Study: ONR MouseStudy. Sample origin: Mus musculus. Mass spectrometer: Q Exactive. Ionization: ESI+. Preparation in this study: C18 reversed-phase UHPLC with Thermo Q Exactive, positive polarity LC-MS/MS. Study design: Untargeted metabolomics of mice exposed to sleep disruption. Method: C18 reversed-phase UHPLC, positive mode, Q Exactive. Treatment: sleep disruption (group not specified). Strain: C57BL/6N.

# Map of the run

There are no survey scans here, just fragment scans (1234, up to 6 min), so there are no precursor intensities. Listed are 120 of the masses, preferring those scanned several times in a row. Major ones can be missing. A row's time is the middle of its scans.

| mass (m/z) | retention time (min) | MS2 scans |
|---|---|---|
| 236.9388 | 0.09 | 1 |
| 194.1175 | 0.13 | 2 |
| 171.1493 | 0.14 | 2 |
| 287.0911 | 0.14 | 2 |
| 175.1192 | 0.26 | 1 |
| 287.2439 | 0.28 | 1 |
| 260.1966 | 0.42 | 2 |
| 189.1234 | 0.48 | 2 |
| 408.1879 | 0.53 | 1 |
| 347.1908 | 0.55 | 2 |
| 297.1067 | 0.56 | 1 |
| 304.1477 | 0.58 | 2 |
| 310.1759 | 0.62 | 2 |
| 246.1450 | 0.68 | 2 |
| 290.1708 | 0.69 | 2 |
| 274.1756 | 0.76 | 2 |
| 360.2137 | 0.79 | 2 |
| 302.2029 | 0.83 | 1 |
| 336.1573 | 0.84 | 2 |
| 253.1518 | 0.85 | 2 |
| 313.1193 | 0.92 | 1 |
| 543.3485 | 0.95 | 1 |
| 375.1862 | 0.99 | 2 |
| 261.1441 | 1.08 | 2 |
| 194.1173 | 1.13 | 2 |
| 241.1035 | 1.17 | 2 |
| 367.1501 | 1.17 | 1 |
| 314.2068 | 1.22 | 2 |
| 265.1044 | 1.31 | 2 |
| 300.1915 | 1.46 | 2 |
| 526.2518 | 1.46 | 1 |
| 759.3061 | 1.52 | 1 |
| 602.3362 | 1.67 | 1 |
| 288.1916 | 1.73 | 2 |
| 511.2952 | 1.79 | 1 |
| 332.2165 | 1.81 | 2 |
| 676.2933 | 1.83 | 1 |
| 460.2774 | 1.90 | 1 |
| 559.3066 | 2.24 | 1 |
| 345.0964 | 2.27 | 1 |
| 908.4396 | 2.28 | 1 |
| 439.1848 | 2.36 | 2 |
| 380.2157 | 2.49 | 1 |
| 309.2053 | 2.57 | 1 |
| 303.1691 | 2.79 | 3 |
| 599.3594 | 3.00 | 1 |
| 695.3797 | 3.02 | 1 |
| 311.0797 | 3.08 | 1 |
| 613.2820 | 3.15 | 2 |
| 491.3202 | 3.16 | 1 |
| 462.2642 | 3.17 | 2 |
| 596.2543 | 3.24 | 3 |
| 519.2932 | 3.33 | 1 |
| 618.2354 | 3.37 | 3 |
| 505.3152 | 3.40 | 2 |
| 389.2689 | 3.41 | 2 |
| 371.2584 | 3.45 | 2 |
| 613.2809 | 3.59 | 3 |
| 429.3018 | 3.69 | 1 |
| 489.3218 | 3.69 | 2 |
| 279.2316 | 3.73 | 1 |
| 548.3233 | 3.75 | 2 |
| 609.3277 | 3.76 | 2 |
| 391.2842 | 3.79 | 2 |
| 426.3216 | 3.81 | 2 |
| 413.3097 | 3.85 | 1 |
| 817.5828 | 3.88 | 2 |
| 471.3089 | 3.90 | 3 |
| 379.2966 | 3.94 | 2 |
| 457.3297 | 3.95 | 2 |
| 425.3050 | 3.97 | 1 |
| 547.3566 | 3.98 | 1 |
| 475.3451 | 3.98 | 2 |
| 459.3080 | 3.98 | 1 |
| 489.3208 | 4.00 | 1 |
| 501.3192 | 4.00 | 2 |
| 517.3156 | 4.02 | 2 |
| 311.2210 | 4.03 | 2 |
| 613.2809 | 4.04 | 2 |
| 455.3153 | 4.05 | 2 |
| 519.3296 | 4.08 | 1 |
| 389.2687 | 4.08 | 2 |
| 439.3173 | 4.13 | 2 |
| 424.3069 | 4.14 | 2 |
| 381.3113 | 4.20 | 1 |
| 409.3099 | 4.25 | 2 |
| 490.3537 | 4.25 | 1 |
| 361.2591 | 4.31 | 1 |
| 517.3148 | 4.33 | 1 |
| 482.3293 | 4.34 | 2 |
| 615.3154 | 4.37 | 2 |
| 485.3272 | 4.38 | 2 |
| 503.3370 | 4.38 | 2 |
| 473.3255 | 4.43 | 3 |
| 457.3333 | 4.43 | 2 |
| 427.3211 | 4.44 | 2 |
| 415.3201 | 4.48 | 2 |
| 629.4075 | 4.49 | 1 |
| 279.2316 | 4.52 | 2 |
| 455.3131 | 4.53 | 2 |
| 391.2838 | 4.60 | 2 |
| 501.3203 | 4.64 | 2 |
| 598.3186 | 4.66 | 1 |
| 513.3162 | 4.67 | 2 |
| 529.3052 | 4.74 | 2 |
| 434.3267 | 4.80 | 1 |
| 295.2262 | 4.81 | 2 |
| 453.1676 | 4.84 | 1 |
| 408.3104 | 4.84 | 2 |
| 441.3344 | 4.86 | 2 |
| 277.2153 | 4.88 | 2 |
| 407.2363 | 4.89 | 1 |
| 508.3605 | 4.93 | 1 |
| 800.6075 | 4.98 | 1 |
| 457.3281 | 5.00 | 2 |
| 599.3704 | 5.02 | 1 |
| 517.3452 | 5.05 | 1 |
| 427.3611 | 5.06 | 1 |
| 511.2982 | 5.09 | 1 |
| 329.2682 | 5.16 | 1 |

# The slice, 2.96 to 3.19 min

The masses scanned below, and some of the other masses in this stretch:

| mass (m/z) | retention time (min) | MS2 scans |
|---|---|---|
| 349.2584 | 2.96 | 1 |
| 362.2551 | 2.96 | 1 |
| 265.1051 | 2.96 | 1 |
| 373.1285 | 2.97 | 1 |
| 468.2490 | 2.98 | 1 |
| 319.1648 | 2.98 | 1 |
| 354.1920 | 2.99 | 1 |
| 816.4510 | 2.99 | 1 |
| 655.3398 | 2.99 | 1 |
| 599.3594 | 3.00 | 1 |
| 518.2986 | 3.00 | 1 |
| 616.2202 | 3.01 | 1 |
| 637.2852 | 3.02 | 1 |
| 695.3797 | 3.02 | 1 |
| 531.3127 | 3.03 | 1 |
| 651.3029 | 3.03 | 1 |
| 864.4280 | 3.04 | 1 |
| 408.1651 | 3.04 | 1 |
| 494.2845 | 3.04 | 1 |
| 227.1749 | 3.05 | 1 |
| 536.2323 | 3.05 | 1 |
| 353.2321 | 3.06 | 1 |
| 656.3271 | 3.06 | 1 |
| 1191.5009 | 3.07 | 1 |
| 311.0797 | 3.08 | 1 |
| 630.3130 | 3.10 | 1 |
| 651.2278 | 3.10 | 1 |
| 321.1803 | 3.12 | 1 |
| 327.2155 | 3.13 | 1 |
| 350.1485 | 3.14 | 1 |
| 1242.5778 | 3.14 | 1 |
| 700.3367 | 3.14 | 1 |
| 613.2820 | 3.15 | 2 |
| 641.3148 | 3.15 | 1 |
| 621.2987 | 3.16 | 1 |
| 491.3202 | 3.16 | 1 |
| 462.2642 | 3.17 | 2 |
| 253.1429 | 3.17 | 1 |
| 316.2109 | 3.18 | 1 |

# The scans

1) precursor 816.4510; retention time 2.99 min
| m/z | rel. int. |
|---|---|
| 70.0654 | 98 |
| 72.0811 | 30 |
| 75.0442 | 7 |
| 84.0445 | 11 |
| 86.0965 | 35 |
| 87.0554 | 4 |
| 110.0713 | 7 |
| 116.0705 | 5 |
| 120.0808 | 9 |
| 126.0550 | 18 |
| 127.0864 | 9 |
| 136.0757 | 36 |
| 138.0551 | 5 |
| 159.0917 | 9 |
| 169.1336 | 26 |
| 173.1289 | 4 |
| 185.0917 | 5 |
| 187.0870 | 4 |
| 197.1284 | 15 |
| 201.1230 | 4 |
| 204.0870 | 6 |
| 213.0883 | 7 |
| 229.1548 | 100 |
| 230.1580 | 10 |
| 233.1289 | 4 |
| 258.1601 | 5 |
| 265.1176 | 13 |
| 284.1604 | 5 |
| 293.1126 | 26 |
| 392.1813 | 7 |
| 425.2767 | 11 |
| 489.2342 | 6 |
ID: Peaks explained: 229.1548 C11H21N2O3+, 169.1336 C9H17N2O+, 136.0757 C8H10NO+, 86.0965 C5H12N+, 72.0811 C4H10N+, 70.0654 C4H8N+. Likely formula C40H61N7O11 ([M+H]+, ion C40H62N7O11+). (p = 0.88)

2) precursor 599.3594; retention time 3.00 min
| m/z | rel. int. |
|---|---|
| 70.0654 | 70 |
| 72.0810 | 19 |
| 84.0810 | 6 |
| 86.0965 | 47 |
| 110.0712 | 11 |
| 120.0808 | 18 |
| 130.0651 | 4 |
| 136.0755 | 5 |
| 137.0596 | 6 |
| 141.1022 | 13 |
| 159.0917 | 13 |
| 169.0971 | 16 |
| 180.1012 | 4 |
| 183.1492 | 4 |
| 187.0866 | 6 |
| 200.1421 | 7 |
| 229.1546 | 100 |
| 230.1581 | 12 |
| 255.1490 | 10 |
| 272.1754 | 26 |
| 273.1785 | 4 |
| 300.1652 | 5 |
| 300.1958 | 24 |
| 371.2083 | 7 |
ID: Small ions: 141.1022 C7H13N2O+, 120.0808 C8H10N+, 86.0965 C5H12N+, 72.0810 C4H10N+, 70.0654 C4H8N+. Commonly read as 120.0808 (phenylalanine immonium), 86.0965 (leucine or isoleucine immonium), 70.0654 (proline immonium), though other structures fit.

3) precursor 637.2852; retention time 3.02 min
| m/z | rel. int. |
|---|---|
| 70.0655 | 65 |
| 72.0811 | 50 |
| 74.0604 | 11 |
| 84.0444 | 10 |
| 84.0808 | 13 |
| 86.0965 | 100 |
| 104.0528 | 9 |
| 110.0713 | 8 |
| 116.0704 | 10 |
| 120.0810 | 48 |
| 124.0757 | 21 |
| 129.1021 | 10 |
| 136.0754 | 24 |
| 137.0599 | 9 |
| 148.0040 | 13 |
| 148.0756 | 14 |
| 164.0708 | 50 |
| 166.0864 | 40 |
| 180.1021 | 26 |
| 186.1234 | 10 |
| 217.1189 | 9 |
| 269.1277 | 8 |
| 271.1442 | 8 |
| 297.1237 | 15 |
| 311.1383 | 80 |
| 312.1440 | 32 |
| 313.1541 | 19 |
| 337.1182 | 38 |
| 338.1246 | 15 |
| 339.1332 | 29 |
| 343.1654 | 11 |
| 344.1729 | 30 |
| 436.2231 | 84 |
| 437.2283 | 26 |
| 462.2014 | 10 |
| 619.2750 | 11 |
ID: Likely formula C33H40N4O9 ([M+H]+, ion C33H41N4O9+). (p = 0.74)

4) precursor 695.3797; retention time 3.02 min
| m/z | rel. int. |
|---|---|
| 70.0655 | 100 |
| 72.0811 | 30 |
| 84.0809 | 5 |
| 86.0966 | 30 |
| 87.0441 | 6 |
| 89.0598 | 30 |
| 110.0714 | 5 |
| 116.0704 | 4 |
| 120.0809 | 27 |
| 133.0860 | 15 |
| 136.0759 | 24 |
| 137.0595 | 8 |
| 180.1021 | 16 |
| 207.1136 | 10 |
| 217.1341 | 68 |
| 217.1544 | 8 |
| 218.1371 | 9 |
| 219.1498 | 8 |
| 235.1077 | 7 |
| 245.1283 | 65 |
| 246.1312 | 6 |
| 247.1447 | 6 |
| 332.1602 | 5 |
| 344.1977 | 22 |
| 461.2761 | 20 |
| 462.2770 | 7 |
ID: Tentative composition C36H51N6O8+. This scan alone may not settle the call. (p = 0.74).
Chance of each structure for C36H50N6O8 [M+H]+:
  14% CC(NC(=O)C(N)Cc1ccc(O)cc1)C(=O)N1CCCC1C(=O)NC(Cc1ccccc1)C(=O)NC(C(=O)NC(C(=O)O)C(C)C)C(C)C (in silico)
  86% other

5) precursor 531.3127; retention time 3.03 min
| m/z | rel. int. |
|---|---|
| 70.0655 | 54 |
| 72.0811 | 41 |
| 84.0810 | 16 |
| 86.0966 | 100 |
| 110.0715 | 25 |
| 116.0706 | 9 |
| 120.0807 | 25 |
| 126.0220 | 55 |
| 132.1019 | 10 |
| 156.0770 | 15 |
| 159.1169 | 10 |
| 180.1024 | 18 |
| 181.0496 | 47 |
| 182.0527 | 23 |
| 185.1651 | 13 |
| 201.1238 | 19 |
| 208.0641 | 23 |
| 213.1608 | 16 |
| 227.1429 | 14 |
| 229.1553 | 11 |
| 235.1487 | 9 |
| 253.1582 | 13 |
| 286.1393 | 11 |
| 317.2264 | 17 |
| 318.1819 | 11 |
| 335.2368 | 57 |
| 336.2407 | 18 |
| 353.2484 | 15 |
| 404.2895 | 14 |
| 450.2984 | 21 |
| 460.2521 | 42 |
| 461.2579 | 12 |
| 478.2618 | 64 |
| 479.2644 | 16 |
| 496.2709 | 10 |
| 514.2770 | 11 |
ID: Tentative composition C26H47N2O7S+. (p = 0.69).
Chance of each structure for C26H43NO7S [M+NH4]+:
  39% 7-oxo-taurodeoxycholate, CC(CCC(=O)NCCS(=O)(=O)O)C1CCC2C3C(=O)CC4CC(O)CCC4(C)C3CC(O)C12C
  61% other

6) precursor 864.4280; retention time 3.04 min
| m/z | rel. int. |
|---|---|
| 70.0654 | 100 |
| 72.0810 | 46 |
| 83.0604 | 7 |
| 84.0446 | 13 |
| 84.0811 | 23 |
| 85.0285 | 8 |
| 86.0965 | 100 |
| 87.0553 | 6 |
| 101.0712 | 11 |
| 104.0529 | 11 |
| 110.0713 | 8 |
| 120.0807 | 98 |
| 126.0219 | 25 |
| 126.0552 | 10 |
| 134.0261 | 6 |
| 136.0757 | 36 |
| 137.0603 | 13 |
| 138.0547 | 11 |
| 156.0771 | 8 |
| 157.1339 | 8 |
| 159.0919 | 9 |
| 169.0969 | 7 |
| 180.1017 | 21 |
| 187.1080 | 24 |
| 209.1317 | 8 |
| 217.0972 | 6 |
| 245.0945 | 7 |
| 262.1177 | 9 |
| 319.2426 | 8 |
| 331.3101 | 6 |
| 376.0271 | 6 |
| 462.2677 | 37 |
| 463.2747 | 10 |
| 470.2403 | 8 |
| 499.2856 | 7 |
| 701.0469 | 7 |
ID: Tentative composition C47H58N7O9+. (p = 0.80)

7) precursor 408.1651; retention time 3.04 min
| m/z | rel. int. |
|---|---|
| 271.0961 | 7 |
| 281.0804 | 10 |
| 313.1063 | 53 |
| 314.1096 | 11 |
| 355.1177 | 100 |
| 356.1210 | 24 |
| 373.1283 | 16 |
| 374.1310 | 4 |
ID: Fragments: 373.1283 C20H21O7+, 355.1177 C20H19O6+, 313.1063 C18H17O5+. Tentatively COc1cc(CCC(=O)O)cc(-c2cc(CCC(=O)O)cc(OC)c2O)c1O (C20H22O8, [M+NH4]+). (p = 0.64).
Chance of each structure for C20H22O8 [M+NH4]+:
  64% COc1cc(CCC(=O)O)cc(-c2cc(CCC(=O)O)cc(OC)c2O)c1O
  36% other

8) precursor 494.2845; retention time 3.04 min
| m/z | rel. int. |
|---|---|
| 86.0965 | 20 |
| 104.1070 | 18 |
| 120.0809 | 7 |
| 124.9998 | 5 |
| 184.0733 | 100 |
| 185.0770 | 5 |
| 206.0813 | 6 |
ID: Peaks explained: 206.0813 C11H12NO3+, 184.0733 C5H15NO4P+, 124.9998 C2H6O4P+, 120.0809 C8H10N+, 104.1070 C5H14NO+, 86.0965 C5H12N+. Likely formula C23H44NO8P ([M+H]+, ion C23H45NO8P+). (p = 0.78)

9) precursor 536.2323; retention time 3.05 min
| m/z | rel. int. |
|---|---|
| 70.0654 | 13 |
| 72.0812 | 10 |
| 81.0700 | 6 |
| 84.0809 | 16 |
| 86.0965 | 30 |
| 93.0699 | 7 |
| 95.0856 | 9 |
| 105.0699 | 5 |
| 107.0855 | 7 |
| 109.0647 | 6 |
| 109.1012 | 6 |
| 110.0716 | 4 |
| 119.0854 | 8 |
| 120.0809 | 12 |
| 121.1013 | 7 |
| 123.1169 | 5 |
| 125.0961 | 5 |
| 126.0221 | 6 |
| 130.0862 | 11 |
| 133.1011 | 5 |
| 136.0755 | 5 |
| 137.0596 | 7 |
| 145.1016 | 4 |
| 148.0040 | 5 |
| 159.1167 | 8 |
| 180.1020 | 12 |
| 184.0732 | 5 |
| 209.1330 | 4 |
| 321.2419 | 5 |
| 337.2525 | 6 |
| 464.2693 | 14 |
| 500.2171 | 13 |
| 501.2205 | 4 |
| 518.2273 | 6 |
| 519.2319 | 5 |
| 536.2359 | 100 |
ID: Small ions: 130.0862 C6H12NO2+, 120.0809 C8H10N+, 86.0965 C5H12N+, 84.0809 C5H10N+, 70.0654 C4H8N+. Commonly read as 120.0809 (phenylalanine immonium), 84.0809 (lysine or pipecolate immonium), 70.0654 (proline immonium), though other structures fit.

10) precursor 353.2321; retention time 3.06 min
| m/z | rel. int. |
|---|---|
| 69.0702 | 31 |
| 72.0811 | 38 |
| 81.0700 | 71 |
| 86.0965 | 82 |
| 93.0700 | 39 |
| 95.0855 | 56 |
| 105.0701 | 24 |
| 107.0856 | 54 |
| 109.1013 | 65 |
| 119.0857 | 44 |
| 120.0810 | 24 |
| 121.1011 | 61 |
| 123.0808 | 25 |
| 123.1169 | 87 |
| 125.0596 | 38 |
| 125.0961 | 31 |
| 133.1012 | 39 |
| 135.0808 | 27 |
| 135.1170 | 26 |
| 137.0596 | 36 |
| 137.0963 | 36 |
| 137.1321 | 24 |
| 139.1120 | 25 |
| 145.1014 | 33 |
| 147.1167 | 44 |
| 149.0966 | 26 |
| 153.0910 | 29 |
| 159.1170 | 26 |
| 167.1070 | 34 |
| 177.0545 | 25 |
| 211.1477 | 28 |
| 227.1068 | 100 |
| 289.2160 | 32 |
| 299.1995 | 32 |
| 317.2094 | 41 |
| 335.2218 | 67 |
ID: Losses from the precursor: H2O to 335.2218, 3 H2O to 299.1995, CH2O2 + H2O to 289.2160. Small ions: 123.1169 C9H15+, 121.1011 C9H13+, 109.1013 C8H13+, 86.0965 C5H12N+, 81.0700 C6H9+. Commonly read as 86.0965 (leucine or isoleucine immonium), though other structures fit.

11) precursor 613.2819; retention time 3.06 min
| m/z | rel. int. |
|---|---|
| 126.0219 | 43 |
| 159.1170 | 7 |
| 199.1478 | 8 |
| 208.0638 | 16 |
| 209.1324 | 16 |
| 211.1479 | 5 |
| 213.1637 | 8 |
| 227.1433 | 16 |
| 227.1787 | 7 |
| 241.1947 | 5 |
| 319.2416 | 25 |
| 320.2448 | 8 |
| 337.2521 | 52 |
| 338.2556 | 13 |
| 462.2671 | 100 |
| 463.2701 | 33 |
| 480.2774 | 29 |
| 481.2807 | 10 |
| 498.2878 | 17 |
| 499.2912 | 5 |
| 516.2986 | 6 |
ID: Ion formula C26H49N2O10S2+; adduct and structure open. (p = 0.99) Class: Steroids and steroid derivatives.

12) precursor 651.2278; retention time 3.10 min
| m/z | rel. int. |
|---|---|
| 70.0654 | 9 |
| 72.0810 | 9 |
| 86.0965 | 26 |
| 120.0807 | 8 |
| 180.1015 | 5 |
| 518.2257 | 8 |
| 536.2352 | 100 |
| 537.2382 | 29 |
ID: Small ions: 120.0807 C8H10N+, 86.0965 C5H12N+, 72.0810 C4H10N+, 70.0654 C4H8N+. Commonly read as 86.0965 (leucine or isoleucine immonium), though other structures fit.

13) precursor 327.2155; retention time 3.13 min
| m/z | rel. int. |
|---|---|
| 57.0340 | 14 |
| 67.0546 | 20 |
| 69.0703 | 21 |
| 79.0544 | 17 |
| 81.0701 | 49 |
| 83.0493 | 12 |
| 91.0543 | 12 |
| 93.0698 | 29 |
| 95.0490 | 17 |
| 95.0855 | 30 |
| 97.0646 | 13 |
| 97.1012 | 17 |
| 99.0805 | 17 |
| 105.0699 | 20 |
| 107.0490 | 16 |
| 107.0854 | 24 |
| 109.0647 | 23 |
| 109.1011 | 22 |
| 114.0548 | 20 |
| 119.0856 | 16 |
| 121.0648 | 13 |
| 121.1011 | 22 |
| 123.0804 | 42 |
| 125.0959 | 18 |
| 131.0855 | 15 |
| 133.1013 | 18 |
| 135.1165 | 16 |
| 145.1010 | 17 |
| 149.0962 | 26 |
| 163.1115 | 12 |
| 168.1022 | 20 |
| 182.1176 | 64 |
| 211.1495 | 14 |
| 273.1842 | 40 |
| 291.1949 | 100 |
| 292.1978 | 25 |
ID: Losses from the precursor: 2 H2O to 291.1949, 3 H2O to 273.1842. Small ions: 149.0962 C10H13O+, 107.0854 C8H11+, 95.0855 C7H11+, 93.0698 C7H9+, 81.0701 C6H9+.

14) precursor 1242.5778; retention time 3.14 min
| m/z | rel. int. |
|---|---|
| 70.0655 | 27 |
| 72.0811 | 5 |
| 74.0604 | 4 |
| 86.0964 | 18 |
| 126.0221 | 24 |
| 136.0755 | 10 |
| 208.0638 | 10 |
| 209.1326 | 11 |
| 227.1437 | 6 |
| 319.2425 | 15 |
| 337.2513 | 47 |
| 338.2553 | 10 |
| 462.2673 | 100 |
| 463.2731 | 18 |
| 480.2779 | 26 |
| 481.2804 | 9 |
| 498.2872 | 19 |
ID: Small ions: 86.0964 C5H12N+, 72.0811 C4H10N+, 70.0655 C4H8N+. Commonly read as 86.0964 (leucine or isoleucine immonium), 70.0655 (proline immonium), though other structures fit.

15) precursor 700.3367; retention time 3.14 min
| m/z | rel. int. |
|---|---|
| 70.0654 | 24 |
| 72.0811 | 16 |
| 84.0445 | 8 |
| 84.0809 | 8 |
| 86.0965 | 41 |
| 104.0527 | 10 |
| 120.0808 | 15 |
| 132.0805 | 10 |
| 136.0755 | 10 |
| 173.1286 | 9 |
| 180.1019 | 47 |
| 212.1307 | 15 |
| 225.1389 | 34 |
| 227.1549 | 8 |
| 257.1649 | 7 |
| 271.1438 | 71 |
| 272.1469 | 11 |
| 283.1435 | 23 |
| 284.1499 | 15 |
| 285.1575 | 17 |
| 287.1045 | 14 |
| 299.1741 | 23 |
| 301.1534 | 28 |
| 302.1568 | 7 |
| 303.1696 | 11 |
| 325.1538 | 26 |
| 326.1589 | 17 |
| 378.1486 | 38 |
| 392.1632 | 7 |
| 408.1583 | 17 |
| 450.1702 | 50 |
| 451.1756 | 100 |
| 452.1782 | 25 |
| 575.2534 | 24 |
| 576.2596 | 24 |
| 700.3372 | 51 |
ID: Small ions: 132.0805 C9H10N+, 120.0808 C8H10N+, 86.0965 C5H12N+, 72.0811 C4H10N+, 70.0654 C4H8N+. Commonly read as 120.0808 (phenylalanine immonium), 86.0965 (leucine or isoleucine immonium), 70.0654 (proline immonium), though other structures fit.

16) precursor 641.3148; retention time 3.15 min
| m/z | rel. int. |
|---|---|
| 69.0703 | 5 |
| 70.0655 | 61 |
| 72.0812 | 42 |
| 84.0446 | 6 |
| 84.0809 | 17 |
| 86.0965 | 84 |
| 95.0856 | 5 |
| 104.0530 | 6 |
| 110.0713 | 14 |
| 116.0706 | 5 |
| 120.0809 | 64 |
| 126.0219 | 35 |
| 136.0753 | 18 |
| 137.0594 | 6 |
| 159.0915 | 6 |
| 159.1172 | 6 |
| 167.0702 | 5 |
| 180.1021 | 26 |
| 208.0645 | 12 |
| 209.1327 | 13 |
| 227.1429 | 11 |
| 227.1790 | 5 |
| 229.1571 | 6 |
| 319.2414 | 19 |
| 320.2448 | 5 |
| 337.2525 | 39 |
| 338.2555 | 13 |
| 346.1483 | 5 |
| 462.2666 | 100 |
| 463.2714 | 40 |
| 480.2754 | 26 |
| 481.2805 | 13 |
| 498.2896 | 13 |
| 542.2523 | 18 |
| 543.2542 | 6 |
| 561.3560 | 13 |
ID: Losses from the precursor: SO3 to 561.3560. Small ions: 120.0809 C8H10N+, 86.0965 C5H12N+, 84.0809 C5H10N+, 72.0812 C4H10N+, 70.0655 C4H8N+. Commonly read as 120.0809 (phenylalanine immonium), 86.0965 (leucine or isoleucine immonium), 84.0809 (lysine or pipecolate immonium), though other structures fit.

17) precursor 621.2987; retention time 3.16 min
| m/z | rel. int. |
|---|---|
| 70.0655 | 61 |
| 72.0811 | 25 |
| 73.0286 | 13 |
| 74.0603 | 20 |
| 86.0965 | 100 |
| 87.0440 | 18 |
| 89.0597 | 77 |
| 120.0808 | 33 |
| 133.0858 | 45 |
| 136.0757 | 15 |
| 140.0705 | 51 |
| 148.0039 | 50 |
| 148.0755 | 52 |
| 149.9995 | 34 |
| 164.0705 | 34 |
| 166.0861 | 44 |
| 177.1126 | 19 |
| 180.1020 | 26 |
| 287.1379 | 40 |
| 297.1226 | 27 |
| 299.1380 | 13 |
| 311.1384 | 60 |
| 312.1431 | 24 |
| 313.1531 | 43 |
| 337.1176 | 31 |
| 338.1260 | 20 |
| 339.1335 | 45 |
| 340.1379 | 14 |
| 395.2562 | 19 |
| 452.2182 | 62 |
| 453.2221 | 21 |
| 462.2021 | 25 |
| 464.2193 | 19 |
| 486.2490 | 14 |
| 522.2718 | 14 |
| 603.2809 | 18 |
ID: Small ions: 120.0808 C8H10N+, 89.0597 C4H9O2+, 86.0965 C5H12N+, 72.0811 C4H10N+, 70.0655 C4H8N+. Commonly read as 120.0808 (phenylalanine immonium), 89.0597 (polyethylene glycol unit), 86.0965 (leucine or isoleucine immonium), though other structures fit.

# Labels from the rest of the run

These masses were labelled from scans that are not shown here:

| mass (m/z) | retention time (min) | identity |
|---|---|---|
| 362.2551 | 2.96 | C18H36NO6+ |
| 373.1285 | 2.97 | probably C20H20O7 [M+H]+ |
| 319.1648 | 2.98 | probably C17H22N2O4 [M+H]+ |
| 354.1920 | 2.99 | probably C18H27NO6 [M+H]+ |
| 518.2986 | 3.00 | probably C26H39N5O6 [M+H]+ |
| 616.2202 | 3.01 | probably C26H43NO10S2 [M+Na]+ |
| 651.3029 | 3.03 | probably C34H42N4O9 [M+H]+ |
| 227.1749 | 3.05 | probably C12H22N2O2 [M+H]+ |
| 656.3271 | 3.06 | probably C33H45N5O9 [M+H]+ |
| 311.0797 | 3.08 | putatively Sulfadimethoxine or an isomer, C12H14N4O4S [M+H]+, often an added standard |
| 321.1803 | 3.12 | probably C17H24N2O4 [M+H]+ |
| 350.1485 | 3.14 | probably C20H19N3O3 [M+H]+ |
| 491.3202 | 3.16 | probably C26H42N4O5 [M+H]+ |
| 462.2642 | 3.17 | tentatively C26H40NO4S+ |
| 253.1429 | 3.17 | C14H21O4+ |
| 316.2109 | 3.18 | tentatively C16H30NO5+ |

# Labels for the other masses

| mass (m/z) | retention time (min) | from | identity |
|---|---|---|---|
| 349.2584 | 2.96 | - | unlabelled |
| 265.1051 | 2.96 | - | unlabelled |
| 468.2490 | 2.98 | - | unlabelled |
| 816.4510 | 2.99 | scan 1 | probably C40H61N7O11 [M+H]+ |
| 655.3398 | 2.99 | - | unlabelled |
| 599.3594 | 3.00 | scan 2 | unlabelled |
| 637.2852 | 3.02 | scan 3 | probably C33H40N4O9 [M+H]+ |
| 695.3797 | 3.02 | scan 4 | tentatively C36H51N6O8+ |
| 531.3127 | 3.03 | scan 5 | tentatively C26H47N2O7S+ |
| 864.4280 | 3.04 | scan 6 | tentatively C47H58N7O9+ |
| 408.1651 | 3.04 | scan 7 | tentatively COc1cc(CCC(=O)O)cc(-c2cc(CCC(=O)O)cc(OC)c2O)c1O, C20H22O8 [M+NH4]+ |
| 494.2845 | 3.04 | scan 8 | probably C23H44NO8P [M+H]+ |
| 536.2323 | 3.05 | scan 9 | unlabelled |
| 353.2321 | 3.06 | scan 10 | unlabelled |
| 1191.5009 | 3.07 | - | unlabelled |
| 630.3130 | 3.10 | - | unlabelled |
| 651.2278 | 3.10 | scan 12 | unlabelled |
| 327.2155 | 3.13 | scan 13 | unlabelled |
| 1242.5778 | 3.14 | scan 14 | unlabelled |
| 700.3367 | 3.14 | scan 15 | unlabelled |
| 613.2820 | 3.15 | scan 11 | C26H49N2O10S2+ |
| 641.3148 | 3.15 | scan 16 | unlabelled |
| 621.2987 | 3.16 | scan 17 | unlabelled |